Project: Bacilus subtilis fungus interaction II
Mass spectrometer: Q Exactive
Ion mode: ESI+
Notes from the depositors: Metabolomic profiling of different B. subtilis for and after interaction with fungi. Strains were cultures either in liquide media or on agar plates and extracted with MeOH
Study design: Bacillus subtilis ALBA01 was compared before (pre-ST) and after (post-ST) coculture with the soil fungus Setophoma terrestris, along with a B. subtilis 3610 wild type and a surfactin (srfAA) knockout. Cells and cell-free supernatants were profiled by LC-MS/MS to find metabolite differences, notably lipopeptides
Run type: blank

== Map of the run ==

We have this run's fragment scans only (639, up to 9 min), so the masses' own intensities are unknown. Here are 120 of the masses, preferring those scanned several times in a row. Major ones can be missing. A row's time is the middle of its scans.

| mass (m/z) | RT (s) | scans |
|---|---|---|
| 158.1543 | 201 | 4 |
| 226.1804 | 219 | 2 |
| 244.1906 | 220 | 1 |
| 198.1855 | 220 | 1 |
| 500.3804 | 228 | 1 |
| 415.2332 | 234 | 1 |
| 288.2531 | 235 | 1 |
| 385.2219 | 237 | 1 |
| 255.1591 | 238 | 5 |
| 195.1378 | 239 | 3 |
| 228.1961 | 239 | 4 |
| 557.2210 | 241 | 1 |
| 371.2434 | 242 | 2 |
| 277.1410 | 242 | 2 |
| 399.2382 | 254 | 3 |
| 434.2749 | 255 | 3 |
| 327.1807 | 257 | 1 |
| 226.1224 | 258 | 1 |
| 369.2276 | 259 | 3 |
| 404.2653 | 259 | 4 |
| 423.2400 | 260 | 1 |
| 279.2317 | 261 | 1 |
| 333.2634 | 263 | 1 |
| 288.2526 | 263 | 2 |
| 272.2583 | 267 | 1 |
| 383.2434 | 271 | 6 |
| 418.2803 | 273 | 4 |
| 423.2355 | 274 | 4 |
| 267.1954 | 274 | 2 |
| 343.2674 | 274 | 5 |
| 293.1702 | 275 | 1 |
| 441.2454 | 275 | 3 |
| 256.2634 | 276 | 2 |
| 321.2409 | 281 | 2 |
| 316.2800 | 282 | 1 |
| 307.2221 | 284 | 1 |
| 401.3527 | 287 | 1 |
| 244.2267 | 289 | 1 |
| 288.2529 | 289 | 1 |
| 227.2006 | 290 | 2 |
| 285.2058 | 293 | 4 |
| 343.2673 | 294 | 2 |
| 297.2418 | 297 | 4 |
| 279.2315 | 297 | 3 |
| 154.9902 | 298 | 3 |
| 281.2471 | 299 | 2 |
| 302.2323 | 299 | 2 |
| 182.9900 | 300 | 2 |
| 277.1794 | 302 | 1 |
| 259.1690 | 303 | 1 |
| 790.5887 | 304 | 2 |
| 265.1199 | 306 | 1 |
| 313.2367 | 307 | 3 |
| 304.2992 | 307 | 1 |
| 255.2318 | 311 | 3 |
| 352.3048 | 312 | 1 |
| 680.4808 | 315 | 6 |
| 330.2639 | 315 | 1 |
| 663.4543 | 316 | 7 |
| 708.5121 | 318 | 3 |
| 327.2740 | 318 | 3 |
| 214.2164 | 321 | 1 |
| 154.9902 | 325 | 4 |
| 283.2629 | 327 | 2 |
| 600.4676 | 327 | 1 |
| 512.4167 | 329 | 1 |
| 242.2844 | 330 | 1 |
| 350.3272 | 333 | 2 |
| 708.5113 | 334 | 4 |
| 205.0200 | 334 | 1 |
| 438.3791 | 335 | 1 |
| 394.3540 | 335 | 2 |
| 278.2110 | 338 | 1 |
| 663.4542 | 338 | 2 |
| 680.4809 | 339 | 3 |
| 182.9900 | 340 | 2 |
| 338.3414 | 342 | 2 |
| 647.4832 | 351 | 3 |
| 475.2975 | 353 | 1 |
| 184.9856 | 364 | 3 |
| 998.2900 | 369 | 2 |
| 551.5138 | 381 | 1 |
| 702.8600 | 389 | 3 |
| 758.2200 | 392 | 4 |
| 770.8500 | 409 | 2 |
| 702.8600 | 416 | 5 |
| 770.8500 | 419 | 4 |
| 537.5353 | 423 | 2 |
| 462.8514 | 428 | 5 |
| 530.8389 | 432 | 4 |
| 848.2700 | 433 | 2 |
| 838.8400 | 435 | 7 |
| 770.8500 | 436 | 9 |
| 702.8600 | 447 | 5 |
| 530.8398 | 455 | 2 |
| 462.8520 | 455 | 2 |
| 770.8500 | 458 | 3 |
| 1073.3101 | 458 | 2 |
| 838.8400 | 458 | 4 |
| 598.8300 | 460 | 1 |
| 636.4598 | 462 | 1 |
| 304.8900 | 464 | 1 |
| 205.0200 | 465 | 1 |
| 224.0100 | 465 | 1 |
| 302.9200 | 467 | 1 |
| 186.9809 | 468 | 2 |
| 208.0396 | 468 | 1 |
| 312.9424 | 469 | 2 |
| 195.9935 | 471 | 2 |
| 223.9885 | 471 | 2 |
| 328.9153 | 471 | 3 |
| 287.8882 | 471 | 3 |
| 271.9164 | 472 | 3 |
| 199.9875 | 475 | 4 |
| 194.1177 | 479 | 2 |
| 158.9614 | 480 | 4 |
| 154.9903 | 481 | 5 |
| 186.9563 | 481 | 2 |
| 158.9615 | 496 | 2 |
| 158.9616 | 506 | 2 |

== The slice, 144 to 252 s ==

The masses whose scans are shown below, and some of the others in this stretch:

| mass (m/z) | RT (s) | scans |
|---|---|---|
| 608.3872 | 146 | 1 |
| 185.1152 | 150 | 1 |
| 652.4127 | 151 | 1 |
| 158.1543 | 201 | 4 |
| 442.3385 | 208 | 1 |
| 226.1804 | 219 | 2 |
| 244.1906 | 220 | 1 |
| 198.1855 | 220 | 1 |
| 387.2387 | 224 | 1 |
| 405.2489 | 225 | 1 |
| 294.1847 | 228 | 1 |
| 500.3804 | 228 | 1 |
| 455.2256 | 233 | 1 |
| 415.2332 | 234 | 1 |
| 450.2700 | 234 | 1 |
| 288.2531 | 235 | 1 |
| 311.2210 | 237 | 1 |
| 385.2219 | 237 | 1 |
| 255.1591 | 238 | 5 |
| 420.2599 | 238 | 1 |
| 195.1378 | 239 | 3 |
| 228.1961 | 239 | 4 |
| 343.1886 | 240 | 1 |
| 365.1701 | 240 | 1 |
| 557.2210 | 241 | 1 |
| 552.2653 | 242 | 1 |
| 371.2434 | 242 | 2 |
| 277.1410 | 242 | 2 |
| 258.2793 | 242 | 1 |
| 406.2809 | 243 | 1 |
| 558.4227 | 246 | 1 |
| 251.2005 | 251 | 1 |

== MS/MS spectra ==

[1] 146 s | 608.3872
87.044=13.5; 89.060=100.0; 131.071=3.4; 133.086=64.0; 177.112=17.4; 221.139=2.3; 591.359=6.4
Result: C26H54O14, [M+NH4]+: HO-PEG13-OH or an isomer (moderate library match). O(CCOCCO)CCOCCOCCOCCOCCOCCOCCOCCOCCOCCOCCO.
Annotated peaks: 87.044: C4H7O2+; 89.060: C4H9O2+; 133.086: C6H13O3+; 177.112: C8H17O4+; 221.139: C10H21O5+

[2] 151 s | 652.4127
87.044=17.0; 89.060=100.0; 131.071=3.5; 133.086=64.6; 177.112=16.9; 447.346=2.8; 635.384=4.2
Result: Formula C28H58O15, ion [M+NH4]+. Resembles HO-PEG14-OH (OCCOCCOCCOCCOCCOCCOCCOCCOCCOCCOCCOCCOCCOCCO) but not peak for peak; possibly an isomer.
Annotated peaks: 87.044: C4H7O2+; 89.060: C4H9O2+; 131.071: C6H11O3+; 133.086: C6H13O3+; 177.112: C8H17O4+

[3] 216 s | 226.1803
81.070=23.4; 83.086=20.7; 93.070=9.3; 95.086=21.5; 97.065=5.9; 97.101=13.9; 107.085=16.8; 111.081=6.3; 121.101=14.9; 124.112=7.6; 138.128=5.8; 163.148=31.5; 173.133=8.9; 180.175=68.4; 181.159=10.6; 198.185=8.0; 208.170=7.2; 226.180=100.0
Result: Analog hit: Brassylic acid | O=C(O)CCCCCCCCCCCC(=O)O | [M+H-H2O]+ | delta -0.9840 | +HN -O. That gives C13H24NO2+. Suggests O replaced by NH (such as acid to amide). Treat the relationship as a lead only.
Annotated peaks: 81.070: C6H9+; 83.086: C6H11+; 93.070: C7H9+; 95.086: C7H11+; 97.065: C6H9O+; 97.101: C7H13+; 107.085: C8H11+; 111.081: C7H11O+; 121.101: C9H13+; 124.112: C8H14N+; 138.128: C9H16N+; 163.148: C12H19+; 173.133: C13H17+; 180.175: C12H22N+; 181.159: C12H21O+; 208.170: C13H22NO+; 226.180: C13H24NO2+ (precursor)

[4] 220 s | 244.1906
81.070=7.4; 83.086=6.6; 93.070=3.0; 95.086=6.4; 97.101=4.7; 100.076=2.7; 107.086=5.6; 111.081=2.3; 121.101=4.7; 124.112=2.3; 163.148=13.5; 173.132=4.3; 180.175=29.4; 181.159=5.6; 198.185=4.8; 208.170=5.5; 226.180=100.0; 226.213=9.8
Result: Ion C13H26NO3+, likely [M+H]+ of C13H25NO3; structure open. Confidence 0.98.
Structure candidates for C13H25NO3 [M+H]+, most likely first: 13-amino-13-oxotridecanoic acid, NC(=O)CCCCCCCCCCCC(=O)O (in silico) (21%); other (79%)
Annotated peaks: 81.070: C6H9+; 83.086: C6H11+; 95.086: C7H11+; 97.101: C7H13+; 107.086: C8H11+; 121.101: C9H13+; 163.148: C12H19+; 173.132: C13H17+; 180.175: C12H22N+; 181.159: C12H21O+; 198.185: C12H24NO+; 208.170: C13H22NO+; 226.180: C13H24NO2+

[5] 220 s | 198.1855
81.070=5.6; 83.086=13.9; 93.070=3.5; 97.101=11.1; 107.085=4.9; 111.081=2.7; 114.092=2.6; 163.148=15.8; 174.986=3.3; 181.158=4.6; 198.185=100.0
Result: Ion formula C12H24NO+; adduct and structure open. Confidence 1.00.
Annotated peaks: 81.070: C6H9+; 83.086: C6H11+; 93.070: C7H9+; 97.101: C7H13+; 107.085: C8H11+; 111.081: C7H11O+; 114.092: C6H12NO+; 163.148: C12H19+; 181.158: C12H21O+; 198.185: C12H24NO+ (precursor)

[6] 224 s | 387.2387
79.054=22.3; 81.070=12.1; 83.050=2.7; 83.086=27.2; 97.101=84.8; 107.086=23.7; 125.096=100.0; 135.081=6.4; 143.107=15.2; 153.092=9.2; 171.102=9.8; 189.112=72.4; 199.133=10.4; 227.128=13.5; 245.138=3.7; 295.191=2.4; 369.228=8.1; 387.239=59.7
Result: Ion formula C20H35O7+; adduct and structure open. Confidence 1.00.
Annotated peaks: 79.054: C6H7+; 81.070: C6H9+; 83.086: C6H11+; 97.101: C7H13+; 107.086: C8H11+; 125.096: C8H13O+; 135.081: C9H11O+; 143.107: C8H15O2+; 153.092: C9H13O2+; 171.102: C9H15O3+; 189.112: C9H17O4+; 199.133: C11H19O3+; 227.128: C12H19O4+; 369.228: C20H33O6+; 387.239: C20H35O7+ (precursor)

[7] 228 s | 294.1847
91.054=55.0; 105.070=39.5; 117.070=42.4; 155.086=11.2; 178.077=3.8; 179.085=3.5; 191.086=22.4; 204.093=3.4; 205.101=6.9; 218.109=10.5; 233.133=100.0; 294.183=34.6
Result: Ion formula C20H24NO+; adduct and structure open. Confidence 1.00. Likely class: Dibenzocycloheptenes.
Annotated peaks: 91.054: C7H7+; 105.070: C8H9+; 117.070: C9H9+; 155.086: C12H11+; 191.086: C15H11+; 205.101: C16H13+; 218.109: C17H14+•; 233.133: C18H17+; 294.183: C20H24NO+ (precursor)

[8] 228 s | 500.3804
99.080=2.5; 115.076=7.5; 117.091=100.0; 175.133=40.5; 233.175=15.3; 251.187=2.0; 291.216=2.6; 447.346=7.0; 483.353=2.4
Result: [M+NH4]+ of C24H50O9, probably PPG (8), CC(O)COC(C)COC(C)COC(C)COC(C)COC(C)COC(C)COC(C)CO. Confidence 0.77. Likely class: Organooxygen compounds.
Structure candidates for C24H50O9 [M+NH4]+, most likely first: PPG (8), CC(O)COC(C)COC(C)COC(C)COC(C)COC(C)COC(C)COC(C)CO (77%); OCCCOCCCOCCCOCCCOCCCOCCCOCCCOCCCO (5%); CC(O)COC(C)COC(C)COC(C)COCC(C)OCC(C)OCC(C)OCC(C)O (4%); other (14%)
Annotated peaks: 115.076: C6H11O2+; 117.091: C6H13O2+; 175.133: C9H19O3+; 233.175: C12H25O4+

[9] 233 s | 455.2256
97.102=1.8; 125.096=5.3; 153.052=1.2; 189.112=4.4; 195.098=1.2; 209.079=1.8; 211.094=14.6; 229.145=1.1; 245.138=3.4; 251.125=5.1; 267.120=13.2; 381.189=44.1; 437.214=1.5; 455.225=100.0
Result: Best ion formula, uncertain: C21H36NaO9+. Confidence 0.55.
Annotated peaks: 125.096: C8H13O+; 189.112: C9H17O4+; 209.079: C9H14NaO4+; 211.094: C9H16NaO4+; 245.138: C12H21O5+; 251.125: C12H20NaO4+; 267.120: C12H20NaO5+; 381.189: C18H30NaO7+; 455.225: C21H36NaO9+ (precursor)

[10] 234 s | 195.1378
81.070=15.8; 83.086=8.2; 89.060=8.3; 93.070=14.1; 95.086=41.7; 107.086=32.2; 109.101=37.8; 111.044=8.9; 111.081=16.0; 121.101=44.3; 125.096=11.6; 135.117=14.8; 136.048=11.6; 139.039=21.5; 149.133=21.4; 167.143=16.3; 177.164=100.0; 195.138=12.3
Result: Ion formula C12H19O2+; adduct and structure open. Confidence 1.00.
Annotated peaks: 81.070: C6H9+; 83.086: C6H11+; 93.070: C7H9+; 95.086: C7H11+; 107.086: C8H11+; 109.101: C8H13+; 111.044: C6H7O2+; 111.081: C7H11O+; 121.101: C9H13+; 125.096: C8H13O+; 135.117: C10H15+; 149.133: C11H17+; 167.143: C11H19O+; 195.138: C12H19O2+ (precursor)

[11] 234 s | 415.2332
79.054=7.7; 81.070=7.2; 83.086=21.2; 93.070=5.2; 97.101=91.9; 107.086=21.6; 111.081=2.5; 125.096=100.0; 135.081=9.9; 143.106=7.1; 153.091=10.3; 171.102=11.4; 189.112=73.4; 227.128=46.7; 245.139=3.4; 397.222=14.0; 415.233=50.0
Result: Ion formula C21H35O8+; adduct and structure open. Confidence 0.94.
Annotated peaks: 79.054: C6H7+; 81.070: C6H9+; 83.086: C6H11+; 93.070: C7H9+; 97.101: C7H13+; 107.086: C8H11+; 125.096: C8H13O+; 135.081: C9H11O+; 143.106: C8H15O2+; 153.091: C9H13O2+; 171.102: C9H15O3+; 189.112: C9H17O4+; 227.128: C12H19O4+; 397.222: C21H33O7+; 415.233: C21H35O8+ (precursor)

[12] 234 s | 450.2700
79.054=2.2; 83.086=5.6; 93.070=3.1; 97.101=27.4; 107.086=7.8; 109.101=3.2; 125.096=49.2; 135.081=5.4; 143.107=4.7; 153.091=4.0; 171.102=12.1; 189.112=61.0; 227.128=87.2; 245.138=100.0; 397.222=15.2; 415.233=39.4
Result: Best ion formula, uncertain: C21H40NO9+.
Annotated peaks: 83.086: C6H11+; 97.101: C7H13+; 107.086: C8H11+; 125.096: C8H13O+; 135.081: C9H11O+; 143.107: C8H15O2+; 153.091: C9H13O2+; 171.102: C9H15O3+; 189.112: C9H17O4+; 227.128: C12H19O4+; 245.138: C12H21O5+; 397.222: C21H33O7+; 415.233: C21H35O8+

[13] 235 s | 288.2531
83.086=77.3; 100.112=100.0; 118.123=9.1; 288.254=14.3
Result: Ion C16H34NO3+, likely [M+H]+ of C16H33NO3; structure open. Confidence 0.96. Likely class: Fatty Acyls.
Structure candidates for C16H33NO3 [M+H]+, most likely first: NCCCCCCOC(=O)CCCCCCCCCO (in silico) (8%); O=C(CCCCCCCCCO)NCCCCCCO (in silico) (3%); other (89%)
Annotated peaks: 83.086: C6H11+; 100.112: C6H14N+; 118.123: C6H16NO+; 288.254: C16H34NO3+ (precursor)

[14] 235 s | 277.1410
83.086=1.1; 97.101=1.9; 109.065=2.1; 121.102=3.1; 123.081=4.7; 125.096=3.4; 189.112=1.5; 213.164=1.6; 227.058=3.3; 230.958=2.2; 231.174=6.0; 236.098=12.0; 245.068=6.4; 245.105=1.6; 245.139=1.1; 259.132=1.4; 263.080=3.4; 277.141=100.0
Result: Ion formula C14H22NaO4+; adduct and structure open. Another ion of the same compound would help confirm this.

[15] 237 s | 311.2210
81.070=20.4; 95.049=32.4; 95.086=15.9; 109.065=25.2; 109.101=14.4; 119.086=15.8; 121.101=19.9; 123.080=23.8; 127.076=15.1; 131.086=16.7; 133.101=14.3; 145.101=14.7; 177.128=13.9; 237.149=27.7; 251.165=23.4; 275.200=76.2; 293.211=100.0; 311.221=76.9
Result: Ion formula C18H31O4+; adduct and structure open. Confidence 0.99.
Annotated peaks: 81.070: C6H9+; 95.049: C6H7O+; 95.086: C7H11+; 109.065: C7H9O+; 109.101: C8H13+; 119.086: C9H11+; 121.101: C9H13+; 123.080: C8H11O+; 127.076: C7H11O2+; 131.086: C10H11+; 133.101: C10H13+; 145.101: C11H13+; 177.128: C12H17O+; 237.149: C14H21O3+; 251.165: C15H23O3+; 275.200: C18H27O2+; 293.211: C18H29O3+; 311.221: C18H31O4+ (precursor)

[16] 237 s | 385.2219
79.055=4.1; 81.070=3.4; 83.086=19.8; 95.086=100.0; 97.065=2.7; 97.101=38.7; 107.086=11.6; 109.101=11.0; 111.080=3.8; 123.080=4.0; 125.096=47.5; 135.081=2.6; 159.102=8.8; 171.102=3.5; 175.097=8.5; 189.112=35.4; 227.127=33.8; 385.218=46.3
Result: Formula candidates: C20H33O7+, score 0.86. Assuming C20H33O7+: assigned ions: 227.127 C12H19O4+, 189.112 C9H17O4+, 175.097 C8H15O4+, 159.102 C8H15O3+, 125.096 C8H13O+, 123.080 C8H11O+, 109.101 C8H13+, 107.086 C8H11+, 97.101 C7H13+, 95.086 C7H11+, 83.086 C6H11+, 79.055 C6H7+.

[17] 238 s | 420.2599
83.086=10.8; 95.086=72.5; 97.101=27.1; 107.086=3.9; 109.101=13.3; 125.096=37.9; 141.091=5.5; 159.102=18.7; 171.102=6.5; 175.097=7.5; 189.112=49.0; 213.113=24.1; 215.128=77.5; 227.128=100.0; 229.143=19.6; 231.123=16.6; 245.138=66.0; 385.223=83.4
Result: Best ion formula, uncertain: C20H38NO8+.
Annotated peaks: 83.086: C6H11+; 95.086: C7H11+; 97.101: C7H13+; 109.101: C8H13+; 125.096: C8H13O+; 141.091: C8H13O2+; 159.102: C8H15O3+; 171.102: C9H15O3+; 175.097: C8H15O4+; 189.112: C9H17O4+; 213.113: C11H17O4+; 215.128: C11H19O4+; 227.128: C12H19O4+; 229.143: C12H21O4+; 231.123: C11H19O5+; 245.138: C12H21O5+; 385.223: C20H33O7+

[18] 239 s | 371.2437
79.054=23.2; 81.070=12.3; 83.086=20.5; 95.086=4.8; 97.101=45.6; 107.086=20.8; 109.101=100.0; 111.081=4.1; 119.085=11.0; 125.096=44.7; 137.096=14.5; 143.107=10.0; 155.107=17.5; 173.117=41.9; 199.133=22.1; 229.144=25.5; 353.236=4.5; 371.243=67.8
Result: The ion is best explained as C20H35O6+.
Annotated peaks: 79.054: C6H7+; 81.070: C6H9+; 83.086: C6H11+; 95.086: C7H11+; 97.101: C7H13+; 107.086: C8H11+; 109.101: C8H13+; 111.081: C7H11O+; 119.085: C9H11+; 125.096: C8H13O+; 137.096: C9H13O+; 143.107: C8H15O2+; 155.107: C9H15O2+; 173.117: C9H17O3+; 199.133: C11H19O3+; 229.144: C12H21O4+; 371.243: C20H35O6+ (precursor)

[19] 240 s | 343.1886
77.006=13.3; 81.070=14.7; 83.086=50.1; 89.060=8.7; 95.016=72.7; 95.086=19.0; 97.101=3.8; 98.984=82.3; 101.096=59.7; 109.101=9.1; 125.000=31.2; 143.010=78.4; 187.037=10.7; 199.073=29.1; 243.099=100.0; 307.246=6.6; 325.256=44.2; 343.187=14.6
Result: [M+H]+ of C14H31O7P; best candidate, uncertain: bis(2-butoxyethyl) 2-hydroxyethyl phosphate, CCCCOCCOP(=O)(OCCO)OCCOCCCC. Confidence 0.60.
Structure candidates for C14H31O7P [M+H]+, most likely first: bis(2-butoxyethyl) 2-hydroxyethyl phosphate, CCCCOCCOP(=O)(OCCO)OCCOCCCC (60%); CCCCOCCOCCOP(=O)(O)OCCOCCCC (in silico) (5%); other (35%)
Annotated peaks: 81.070: C6H9+; 83.086: C6H11+; 89.060: C4H9O2+; 95.086: C7H11+; 98.984: H4O4P+; 101.096: C6H13O+; 109.101: C8H13+; 125.000: C2H6O4P+; 143.010: C2H8O5P+; 187.037: C4H12O6P+; 199.073: C6H16O5P+; 243.099: C8H20O6P+; 343.187: C14H32O7P+ (precursor)

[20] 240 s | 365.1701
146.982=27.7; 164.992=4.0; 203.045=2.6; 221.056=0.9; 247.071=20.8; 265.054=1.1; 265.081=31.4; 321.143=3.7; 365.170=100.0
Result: Appears at about the same time as scan 19, and the two masses fit one molecule, C14H31O7P, as [M+H]+ there and [M+Na]+ here. [M+Na]+ of C14H31O7P, probably bis(2-butoxyethyl) 2-hydroxyethyl phosphate, CCCCOCCOP(=O)(OCCO)OCCOCCCC. Confidence 0.74. Likely class: Organic phosphoric acids and derivatives.
Structure candidates for C14H31O7P [M+Na]+, most likely first: bis(2-butoxyethyl) 2-hydroxyethyl phosphate, CCCCOCCOP(=O)(OCCO)OCCOCCCC (74%); other (26%)
Annotated peaks: 146.982: C2H5NaO4P+; 164.992: C2H7NaO5P+; 203.045: C6H13NaO4P+; 247.071: C8H17NaO5P+; 265.081: C8H19NaO6P+; 321.143: C12H27NaO6P+; 365.170: C14H31NaO7P+ (precursor)

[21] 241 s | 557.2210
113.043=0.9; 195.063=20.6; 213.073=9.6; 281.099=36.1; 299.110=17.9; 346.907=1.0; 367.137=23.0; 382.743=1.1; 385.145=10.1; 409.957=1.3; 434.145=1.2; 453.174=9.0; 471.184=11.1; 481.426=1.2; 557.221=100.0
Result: [M+Na]+ of C24H38O13, probably CC(O)CC(=O)OC(C)CC(=O)OC(C)CC(=O)OC(C)CC(=O)OC(C)CC(=O)OC(C)CC(=O)O. Confidence 0.79. Likely class: Carboxylic acids and derivatives.
Structure candidates for C24H38O13 [M+Na]+, most likely first: CC(O)CC(=O)OC(C)CC(=O)OC(C)CC(=O)OC(C)CC(=O)OC(C)CC(=O)OC(C)CC(=O)O (79%); other (21%)
Annotated peaks: 195.063: C8H12NaO4+; 213.073: C8H14NaO5+; 281.099: C12H18NaO6+; 299.110: C12H20NaO7+; 385.145: C16H26NaO9+; 557.221: C24H38NaO13+ (precursor)

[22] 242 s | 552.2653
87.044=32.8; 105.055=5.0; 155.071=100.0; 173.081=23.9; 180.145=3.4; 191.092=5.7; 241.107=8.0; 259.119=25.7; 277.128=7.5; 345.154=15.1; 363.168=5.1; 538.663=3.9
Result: Appears at about the same time as scan 21, and the two masses fit one molecule, C24H38O13, as [M+Na]+ there and [M+NH4]+ here. [M+NH4]+ of C24H38O13, probably CC(O)CC(=O)OC(C)CC(=O)OC(C)CC(=O)OC(C)CC(=O)OC(C)CC(=O)OC(C)CC(=O)O. Confidence 0.76. Likely class: Carboxylic acids and derivatives.
Structure candidates for C24H38O13 [M+NH4]+, most likely first: CC(O)CC(=O)OC(C)CC(=O)OC(C)CC(=O)OC(C)CC(=O)OC(C)CC(=O)OC(C)CC(=O)O (76%); other (24%)
Annotated peaks: 87.044: C4H7O2+; 105.055: C4H9O3+; 155.071: C8H11O3+; 173.081: C8H13O4+; 191.092: C8H15O5+; 241.107: C12H17O5+; 259.119: C12H19O6+; 277.128: C12H21O7+; 345.154: C16H25O8+

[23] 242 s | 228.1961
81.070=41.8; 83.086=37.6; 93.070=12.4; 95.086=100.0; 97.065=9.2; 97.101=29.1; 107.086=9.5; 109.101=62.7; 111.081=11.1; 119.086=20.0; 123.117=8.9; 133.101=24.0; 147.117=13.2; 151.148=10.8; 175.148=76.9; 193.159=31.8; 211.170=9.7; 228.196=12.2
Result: Ion formula C13H26NO2+; adduct and structure open. Confidence 1.00. Likely class: Fatty Acyls.
Annotated peaks: 81.070: C6H9+; 83.086: C6H11+; 93.070: C7H9+; 95.086: C7H11+; 97.065: C6H9O+; 97.101: C7H13+; 107.086: C8H11+; 109.101: C8H13+; 111.081: C7H11O+; 119.086: C9H11+; 123.117: C9H15+; 133.101: C10H13+; 147.117: C11H15+; 151.148: C11H19+; 175.148: C13H19+; 193.159: C13H21O+; 211.170: C13H23O2+; 228.196: C13H26NO2+ (precursor)

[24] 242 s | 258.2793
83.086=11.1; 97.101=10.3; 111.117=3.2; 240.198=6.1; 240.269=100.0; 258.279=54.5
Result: Ion C16H36NO+, likely [M+H]+ of C16H35NO; structure open. Confidence 0.95.
Structure candidates for C16H35NO [M+H]+, most likely first: 1-aminohexadecan-2-ol, CCCCCCCCCCCCCCC(O)CN (22%); CCCCCCCCCCCCC(O)CCCN (in silico) (3%); other (75%)
Annotated peaks: 83.086: C6H11+; 97.101: C7H13+; 240.269: C16H34N+; 258.279: C16H36NO+ (precursor)

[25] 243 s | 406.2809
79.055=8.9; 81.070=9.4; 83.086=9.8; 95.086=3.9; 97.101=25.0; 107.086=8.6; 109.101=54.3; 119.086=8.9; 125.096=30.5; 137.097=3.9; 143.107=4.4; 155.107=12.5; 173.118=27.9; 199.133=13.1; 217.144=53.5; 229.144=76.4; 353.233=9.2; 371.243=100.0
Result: Formula candidates: C20H40NO7+, score 0.74. Top candidate: [M+NH4]+ of C20H36O7. Assuming C20H40NO7+: fragment formulas: 371.243 C20H35O6+, 353.233 C20H33O5+, 229.144 C12H21O4+, 217.144 C11H21O4+, 199.133 C11H19O3+, 173.118 C9H17O3+, 155.107 C9H15O2+, 143.107 C8H15O2+, 125.096 C8H13O+, 119.086 C9H11+, 109.101 C8H13+, 107.086 C8H11+, 97.101 C7H13+, 83.086 C6H11+, 81.070 C6H9+, 79.055 C6H7+. Precursor loses H2O + NH3 to 371.243.

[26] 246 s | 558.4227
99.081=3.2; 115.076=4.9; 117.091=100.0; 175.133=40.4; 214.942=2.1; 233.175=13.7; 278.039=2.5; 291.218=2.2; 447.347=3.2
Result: [M+NH4]+ of C27H56O10; best candidate, uncertain: PPG (9), CC(O)COC(C)COC(C)COC(C)COC(C)COC(C)COC(C)COC(C)COC(C)CO. Confidence 0.67. Likely class: Organooxygen compounds.
Structure candidates for C27H56O10 [M+NH4]+, most likely first: PPG (9), CC(O)COC(C)COC(C)COC(C)COC(C)COC(C)COC(C)COC(C)COC(C)CO (67%); other (33%)
Annotated peaks: 115.076: C6H11O2+; 117.091: C6H13O2+; 175.133: C9H19O3+; 233.175: C12H25O4+

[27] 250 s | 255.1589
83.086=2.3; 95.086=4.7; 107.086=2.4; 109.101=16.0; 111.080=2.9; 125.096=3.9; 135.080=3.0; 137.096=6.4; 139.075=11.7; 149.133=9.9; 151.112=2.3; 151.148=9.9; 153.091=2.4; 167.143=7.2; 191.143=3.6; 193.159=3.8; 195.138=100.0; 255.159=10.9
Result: Ion formula C14H23O4+; adduct and structure open. Confidence 0.99.
Annotated peaks: 95.086: C7H11+; 109.101: C8H13+; 137.096: C9H13O+; 139.075: C8H11O2+; 149.133: C11H17+; 151.148: C11H19+; 167.143: C11H19O+; 195.138: C12H19O2+; 255.159: C14H23O4+ (precursor)

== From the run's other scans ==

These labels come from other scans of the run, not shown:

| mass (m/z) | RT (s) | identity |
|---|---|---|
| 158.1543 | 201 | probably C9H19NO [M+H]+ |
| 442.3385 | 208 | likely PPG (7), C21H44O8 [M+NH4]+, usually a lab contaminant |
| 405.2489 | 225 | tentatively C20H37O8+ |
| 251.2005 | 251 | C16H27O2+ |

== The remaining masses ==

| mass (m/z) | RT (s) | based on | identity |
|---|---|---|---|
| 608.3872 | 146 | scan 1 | tentatively HO-PEG13-OH or an isomer, C26H54O14 [M+NH4]+, usually a lab contaminant |
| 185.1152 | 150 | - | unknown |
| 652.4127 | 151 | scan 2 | tentatively HO-PEG14-OH or an isomer, C28H58O15 [M+NH4]+, usually a lab contaminant |
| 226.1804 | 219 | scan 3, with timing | probably [M+H-H2O]+ of the molecule that gives 244.1906 (C13H25NO3) |
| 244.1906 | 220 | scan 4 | probably C13H25NO3 [M+H]+ |
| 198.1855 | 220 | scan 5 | C12H24NO+ |
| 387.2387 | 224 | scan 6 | C20H35O7+ |
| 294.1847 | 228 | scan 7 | C20H24NO+ |
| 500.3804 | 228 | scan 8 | likely PPG (8), C24H50O9 [M+NH4]+, usually a lab contaminant |
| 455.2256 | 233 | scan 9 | tentatively C21H36NaO9+ |
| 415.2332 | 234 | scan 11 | C21H35O8+ |
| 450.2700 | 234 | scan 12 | tentatively C21H40NO9+ |
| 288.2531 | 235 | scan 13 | probably C16H33NO3 [M+H]+ |
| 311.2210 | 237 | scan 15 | C18H31O4+ |
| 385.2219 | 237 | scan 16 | unknown |
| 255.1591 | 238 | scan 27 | C14H23O4+ |
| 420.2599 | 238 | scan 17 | tentatively C20H38NO8+ |
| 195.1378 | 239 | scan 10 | C12H19O2+ |
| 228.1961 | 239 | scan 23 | C13H26NO2+ |
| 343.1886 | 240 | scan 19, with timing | probably [M+H]+ of the molecule that gives 365.1701 (likely bis(2-butoxyethyl) 2-hydroxyethyl phosphate), usually a lab contaminant |
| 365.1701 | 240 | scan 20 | likely bis(2-butoxyethyl) 2-hydroxyethyl phosphate, C14H31O7P [M+Na]+, usually a lab contaminant |
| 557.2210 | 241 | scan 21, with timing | probably [M+Na]+ of the molecule that gives 552.2653 (C24H38O13), usually a lab contaminant |
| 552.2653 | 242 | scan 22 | likely CC(O)CC(=O)OC(C)CC(=O)OC(C)CC(=O)OC(C)CC(=O)OC(C)CC(=O)OC(C)CC(=O)O, C24H38O13 [M+NH4]+, usually a lab contaminant |
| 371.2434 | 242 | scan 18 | C20H35O6+ |
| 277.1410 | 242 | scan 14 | probably C14H22NaO4+ |
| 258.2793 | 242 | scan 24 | probably C16H35NO [M+H]+ |
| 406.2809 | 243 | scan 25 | unknown |
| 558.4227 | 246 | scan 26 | tentatively PPG (9), C27H56O10 [M+NH4]+, usually a lab contaminant |

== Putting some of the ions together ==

- At 220 s, 2 masses probably come from one molecule, C13H25NO3: 244.1906 [M+H]+ and 226.1804 [M+H-H2O]+.
- At 240 s, 2 masses probably come from one molecule, likely bis(2-butoxyethyl) 2-hydroxyethyl phosphate (C14H31O7P), usually a lab contaminant: 365.1701 [M+Na]+ and 343.1886 [M+H]+.
- At 242 s, 2 masses probably come from one molecule, likely CC(O)CC(=O)OC(C)CC(=O)OC(C)CC(=O)OC(C)CC(=O)OC(C)CC(=O)OC(C)CC(=O)O (C24H38O13), usually a lab contaminant: 552.2653 [M+NH4]+ and 557.2210 [M+Na]+.